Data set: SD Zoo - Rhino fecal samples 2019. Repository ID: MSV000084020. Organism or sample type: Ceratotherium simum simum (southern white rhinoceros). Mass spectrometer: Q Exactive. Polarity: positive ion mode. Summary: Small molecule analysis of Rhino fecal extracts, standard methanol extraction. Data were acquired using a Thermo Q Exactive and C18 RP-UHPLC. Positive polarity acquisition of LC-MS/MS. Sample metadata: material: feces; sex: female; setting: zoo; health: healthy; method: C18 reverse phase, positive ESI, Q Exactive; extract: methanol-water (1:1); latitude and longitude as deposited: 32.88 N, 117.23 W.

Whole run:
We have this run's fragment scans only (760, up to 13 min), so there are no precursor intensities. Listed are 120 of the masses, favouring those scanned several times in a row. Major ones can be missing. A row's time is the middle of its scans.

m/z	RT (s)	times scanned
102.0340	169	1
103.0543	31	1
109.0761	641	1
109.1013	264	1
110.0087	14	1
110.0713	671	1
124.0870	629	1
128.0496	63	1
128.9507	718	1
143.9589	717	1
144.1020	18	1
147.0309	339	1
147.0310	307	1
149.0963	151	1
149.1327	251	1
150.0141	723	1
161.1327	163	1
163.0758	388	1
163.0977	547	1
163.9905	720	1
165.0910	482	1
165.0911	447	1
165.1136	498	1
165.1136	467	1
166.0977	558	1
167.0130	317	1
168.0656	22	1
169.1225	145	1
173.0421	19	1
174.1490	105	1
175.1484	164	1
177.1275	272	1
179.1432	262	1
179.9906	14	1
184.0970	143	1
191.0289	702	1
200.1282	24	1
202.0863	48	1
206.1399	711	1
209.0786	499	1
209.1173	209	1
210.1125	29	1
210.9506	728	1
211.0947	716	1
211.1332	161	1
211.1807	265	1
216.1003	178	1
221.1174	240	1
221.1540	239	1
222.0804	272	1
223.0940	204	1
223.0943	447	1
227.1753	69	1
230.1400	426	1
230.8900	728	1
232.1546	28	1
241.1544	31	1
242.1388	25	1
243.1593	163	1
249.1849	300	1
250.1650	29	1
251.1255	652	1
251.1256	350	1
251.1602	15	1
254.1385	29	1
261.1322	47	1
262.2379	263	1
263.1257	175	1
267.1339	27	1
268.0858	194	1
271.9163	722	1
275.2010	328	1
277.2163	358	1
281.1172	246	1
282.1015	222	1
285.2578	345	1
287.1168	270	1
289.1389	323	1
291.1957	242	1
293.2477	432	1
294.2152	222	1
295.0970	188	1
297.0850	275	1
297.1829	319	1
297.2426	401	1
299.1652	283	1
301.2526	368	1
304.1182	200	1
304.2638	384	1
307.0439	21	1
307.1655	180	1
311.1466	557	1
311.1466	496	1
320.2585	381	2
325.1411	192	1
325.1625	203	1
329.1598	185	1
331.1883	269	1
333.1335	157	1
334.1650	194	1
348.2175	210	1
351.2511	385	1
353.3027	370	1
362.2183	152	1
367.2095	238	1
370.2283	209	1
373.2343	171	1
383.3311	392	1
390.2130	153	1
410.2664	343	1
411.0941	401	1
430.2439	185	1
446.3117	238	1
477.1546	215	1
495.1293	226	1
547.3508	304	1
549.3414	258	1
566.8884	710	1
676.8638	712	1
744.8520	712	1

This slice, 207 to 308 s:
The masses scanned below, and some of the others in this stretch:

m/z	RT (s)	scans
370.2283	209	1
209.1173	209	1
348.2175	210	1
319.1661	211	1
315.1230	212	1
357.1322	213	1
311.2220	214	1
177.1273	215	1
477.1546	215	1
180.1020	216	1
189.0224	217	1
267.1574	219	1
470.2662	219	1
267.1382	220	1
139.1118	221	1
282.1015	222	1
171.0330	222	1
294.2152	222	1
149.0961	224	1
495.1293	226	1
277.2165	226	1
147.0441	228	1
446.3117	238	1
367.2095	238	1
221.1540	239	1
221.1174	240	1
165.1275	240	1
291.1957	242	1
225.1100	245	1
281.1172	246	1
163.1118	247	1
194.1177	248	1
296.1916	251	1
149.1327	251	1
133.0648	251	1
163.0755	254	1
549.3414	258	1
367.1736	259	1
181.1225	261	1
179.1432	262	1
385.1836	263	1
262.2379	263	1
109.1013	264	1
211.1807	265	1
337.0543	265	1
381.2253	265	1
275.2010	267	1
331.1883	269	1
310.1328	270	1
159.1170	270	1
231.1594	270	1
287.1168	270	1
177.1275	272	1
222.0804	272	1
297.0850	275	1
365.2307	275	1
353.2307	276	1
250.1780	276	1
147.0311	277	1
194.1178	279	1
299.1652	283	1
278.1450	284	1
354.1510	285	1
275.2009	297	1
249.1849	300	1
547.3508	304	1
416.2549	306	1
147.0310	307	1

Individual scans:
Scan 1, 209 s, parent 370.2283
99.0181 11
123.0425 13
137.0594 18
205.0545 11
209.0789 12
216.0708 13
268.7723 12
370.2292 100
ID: Ion formula probably C18H34NaO6+. What was isolated is the M+1 isotope of that ion.

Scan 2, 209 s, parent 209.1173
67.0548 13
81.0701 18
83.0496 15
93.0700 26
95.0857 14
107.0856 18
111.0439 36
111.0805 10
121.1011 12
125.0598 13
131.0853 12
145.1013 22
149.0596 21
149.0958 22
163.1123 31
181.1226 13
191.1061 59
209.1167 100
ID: Composition C12H17O3+; not identified further. Estimated probability 1.00.

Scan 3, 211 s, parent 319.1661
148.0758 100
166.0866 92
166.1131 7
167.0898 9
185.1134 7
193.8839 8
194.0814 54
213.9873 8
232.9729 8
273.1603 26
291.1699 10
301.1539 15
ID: Ion C17H23N2O4+, likely [M+H]+ of C17H22N2O4; structure open. Estimated probability 0.94.

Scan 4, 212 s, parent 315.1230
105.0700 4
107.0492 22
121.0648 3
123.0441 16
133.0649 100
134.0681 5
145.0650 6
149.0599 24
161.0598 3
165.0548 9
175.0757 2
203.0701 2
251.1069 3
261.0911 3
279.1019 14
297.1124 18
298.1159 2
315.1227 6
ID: Composition C18H19O5+; not identified further. Estimated probability 1.00.

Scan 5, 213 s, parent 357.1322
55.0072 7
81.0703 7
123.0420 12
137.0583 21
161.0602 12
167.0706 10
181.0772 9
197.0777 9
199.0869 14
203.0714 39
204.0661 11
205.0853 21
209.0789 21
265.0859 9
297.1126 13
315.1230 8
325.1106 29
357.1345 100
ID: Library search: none. No confident formula. Small ions: 167.0706 C9H11O3+, 81.0703 C6H9+.

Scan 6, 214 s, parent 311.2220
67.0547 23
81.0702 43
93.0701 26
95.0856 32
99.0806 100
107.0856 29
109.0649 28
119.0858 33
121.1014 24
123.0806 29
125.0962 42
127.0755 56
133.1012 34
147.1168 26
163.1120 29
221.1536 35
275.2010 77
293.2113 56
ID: Composition C18H31O4+; not identified further. Estimated probability 1.00.

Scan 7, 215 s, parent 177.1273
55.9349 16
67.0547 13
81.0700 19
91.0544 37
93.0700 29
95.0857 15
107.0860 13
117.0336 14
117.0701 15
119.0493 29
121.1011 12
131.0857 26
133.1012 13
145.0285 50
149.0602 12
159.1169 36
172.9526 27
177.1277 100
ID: Ion formula probably C12H17O+. May be an in-source fragment. Estimated probability 0.78.

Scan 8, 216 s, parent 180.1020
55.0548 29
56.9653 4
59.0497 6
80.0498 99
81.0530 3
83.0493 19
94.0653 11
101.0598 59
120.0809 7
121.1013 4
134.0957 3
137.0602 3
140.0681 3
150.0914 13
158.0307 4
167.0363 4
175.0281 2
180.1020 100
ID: Composition C10H14NO2+; not identified further. Estimated probability 1.00.
Ranked candidates for C10H14NO2 [M]+:
carboxybutylpyridinium, O=C(O)CCCC[n+]1ccccc1 0.15
none of these 0.85

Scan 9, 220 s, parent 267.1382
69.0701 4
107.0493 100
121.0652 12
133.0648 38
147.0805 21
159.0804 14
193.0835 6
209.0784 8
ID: Composition C18H19O2+; not identified further. Estimated probability 1.00.

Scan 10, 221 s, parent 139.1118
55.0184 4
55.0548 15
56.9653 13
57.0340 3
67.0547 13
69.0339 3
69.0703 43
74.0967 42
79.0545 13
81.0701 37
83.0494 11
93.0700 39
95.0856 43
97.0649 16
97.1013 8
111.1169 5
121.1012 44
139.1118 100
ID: Composition C9H15O+; not identified further. Estimated probability 1.00.
Ranked candidates:
Trans,cis-2,6-Nonadienal, CCC=CCCC=CC=O as [M+H]+ 0.10
4-Hydroxynonenal, CCCCCC(O)C=CC=O as [M+H-H2O]+ 0.05
2-prop-2-enylcyclohexan-1-one, C=CCC1CCCCC1=O as [M+H]+ 0.03
none of these 0.82

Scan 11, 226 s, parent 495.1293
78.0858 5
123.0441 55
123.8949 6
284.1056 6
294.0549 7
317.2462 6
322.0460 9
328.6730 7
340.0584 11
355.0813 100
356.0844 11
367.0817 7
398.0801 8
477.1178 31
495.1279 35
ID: Ion C26H23O10+, likely [M+H]+ of C26H22O10; structure open. Estimated probability 0.87.

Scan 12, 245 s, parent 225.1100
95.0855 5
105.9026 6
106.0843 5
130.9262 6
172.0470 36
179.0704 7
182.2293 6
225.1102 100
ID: Composition C10H18NaO4+; not identified further. Another ion of the same compound would help confirm this.

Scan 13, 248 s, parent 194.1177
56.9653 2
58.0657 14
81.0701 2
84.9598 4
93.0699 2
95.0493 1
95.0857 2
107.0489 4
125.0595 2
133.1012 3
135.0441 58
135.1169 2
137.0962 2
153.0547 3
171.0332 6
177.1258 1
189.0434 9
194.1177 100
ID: Composition C11H16NO2+; not identified further. Estimated probability 1.00.

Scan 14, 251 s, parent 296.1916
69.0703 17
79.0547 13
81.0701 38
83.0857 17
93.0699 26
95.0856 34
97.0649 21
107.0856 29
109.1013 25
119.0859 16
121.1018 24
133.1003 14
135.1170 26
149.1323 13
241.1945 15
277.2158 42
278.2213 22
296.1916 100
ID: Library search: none. No confident formula. Small ions: 95.0856 C7H11+, 93.0699 C7H9+, 83.0857 C6H11+, 81.0701 C6H9+, 69.0703 C5H9+.

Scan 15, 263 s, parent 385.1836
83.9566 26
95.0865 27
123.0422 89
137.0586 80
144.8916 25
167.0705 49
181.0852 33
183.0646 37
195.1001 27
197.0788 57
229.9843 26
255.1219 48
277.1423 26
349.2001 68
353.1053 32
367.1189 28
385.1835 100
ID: Ion C17H30NaO8+, likely [M+Na]+ of C17H30O8; structure open. This scan alone may not settle the call. Estimated probability 0.77.

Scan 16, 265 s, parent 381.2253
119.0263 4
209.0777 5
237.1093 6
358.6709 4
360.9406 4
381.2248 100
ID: Ion formula probably C19H34NaO6+. This scan alone may not settle the call.

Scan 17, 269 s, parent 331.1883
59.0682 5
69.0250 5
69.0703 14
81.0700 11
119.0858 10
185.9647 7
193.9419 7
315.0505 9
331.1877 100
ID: Ion formula probably C18H28NaO4+. Estimated probability 0.71.

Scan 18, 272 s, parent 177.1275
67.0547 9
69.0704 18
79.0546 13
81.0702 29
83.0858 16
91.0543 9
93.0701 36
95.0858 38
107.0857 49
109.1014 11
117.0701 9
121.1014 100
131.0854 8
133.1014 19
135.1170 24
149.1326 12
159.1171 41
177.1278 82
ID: Composition C12H17O+; not identified further. Estimated probability 1.00.

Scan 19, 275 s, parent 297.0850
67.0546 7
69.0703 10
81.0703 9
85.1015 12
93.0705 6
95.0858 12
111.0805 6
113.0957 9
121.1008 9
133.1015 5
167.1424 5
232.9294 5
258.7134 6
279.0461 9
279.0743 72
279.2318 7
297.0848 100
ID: C14H11F3N2O2, seen as [M+H]+; assigned to Flunixin, Cc1c(Nc2ncccc2C(=O)O)cccc1C(F)(F)F. This scan alone may not settle the call. Estimated probability 0.93.
Ranked candidates for C14H11F3N2O2 [M+H]+:
Flunixin, Cc1c(Nc2ncccc2C(=O)O)cccc1C(F)(F)F 0.93
none of these 0.07

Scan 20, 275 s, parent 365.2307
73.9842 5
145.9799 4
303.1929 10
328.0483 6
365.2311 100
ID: Ion formula probably C19H34NaO5+. This scan alone may not settle the call.

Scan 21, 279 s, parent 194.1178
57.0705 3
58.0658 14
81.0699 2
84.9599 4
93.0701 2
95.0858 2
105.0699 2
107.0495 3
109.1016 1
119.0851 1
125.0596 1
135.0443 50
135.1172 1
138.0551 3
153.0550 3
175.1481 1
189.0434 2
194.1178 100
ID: Composition C11H16NO2+; not identified further. Estimated probability 1.00.

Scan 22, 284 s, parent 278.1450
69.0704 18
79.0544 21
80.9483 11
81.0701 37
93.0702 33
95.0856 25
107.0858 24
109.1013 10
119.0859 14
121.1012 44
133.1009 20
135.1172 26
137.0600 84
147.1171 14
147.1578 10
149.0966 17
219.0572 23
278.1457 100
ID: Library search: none. No confident formula. Small ions: 69.0704 C5H9+.

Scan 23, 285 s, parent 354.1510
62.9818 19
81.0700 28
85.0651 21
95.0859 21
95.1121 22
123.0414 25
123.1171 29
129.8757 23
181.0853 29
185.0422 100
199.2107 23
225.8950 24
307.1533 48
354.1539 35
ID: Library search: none. No confident formula. Small ions: 123.1171 C9H15+, 95.0859 C7H11+, 85.0651 C5H9O+, 81.0700 C6H9+.

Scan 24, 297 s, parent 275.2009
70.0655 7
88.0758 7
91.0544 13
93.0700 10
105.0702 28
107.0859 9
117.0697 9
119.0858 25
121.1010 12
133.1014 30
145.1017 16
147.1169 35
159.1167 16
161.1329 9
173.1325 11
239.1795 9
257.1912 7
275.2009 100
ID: Formula only (level 4): ion C18H27O2+; adduct uncertain.

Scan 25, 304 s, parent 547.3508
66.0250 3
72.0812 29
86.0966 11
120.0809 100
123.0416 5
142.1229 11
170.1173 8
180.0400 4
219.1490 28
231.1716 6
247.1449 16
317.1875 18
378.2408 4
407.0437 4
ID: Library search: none. Formula candidates: C32H48N2NaO4+ 0.13. Small ions: 170.1173 C9H16NO2+, 142.1229 C8H16NO+, 120.0809 C8H10N+, 86.0966 C5H12N+, 72.0812 C4H10N+.

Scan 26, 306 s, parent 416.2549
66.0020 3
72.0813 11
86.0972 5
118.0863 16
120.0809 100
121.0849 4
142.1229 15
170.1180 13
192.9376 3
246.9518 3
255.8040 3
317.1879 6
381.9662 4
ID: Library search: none. Formula candidates: C23H34N3O4+ 0.73. If right, neutral C23H33N3O4, [M+H]+. Small ions: 170.1180 C9H16NO2+, 142.1229 C8H16NO+, 120.0809 C8H10N+, 118.0863 C5H12NO2+, 72.0813 C4H10N+.

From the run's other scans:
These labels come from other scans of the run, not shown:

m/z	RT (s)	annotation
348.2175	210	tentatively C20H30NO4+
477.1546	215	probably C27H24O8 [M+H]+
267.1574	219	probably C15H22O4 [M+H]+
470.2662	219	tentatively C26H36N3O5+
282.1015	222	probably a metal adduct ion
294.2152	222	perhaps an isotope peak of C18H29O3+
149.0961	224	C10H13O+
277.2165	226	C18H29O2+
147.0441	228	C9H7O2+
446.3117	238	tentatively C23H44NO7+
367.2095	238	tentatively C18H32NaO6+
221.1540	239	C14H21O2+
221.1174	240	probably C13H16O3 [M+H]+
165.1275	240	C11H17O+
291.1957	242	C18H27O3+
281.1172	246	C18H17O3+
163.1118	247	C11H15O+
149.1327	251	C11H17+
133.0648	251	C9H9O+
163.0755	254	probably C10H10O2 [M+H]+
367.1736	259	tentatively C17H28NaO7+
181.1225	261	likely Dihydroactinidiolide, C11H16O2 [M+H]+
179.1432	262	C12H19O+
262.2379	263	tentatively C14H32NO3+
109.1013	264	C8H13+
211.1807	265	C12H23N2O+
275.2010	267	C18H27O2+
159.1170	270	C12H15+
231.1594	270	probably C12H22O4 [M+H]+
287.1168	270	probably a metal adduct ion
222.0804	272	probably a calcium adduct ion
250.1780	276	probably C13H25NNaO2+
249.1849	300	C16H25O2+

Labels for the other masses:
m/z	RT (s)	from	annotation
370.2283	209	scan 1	perhaps an isotope peak of C18H34NaO6+
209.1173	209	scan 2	C12H17O3+
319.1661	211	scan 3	probably C17H22N2O4 [M+H]+
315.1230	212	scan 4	C18H19O5+
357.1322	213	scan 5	unknown
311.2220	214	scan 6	C18H31O4+
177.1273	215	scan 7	tentatively C12H17O+
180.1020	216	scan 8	C10H14NO2+
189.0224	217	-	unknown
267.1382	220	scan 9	C18H19O2+
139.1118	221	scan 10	C9H15O+
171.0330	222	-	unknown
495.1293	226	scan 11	probably C26H22O10 [M+H]+
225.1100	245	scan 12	probably C10H18NaO4+
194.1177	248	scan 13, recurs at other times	C11H16NO2+ (perhaps background, or a peak's tail)
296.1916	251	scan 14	unknown
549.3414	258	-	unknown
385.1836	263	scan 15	probably C17H30O8 [M+Na]+
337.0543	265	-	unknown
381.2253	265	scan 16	tentatively C19H34NaO6+
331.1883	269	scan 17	tentatively C18H28NaO4+
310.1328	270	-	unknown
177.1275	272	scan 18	C12H17O+
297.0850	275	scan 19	likely Flunixin, C14H11F3N2O2 [M+H]+
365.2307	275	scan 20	tentatively C19H34NaO5+
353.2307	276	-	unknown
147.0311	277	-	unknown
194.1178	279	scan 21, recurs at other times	C11H16NO2+ (perhaps background, or a peak's tail)
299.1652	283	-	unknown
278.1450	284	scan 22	unknown
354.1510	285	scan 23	unknown
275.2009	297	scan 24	C18H27O2+
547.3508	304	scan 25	unknown
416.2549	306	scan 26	unknown
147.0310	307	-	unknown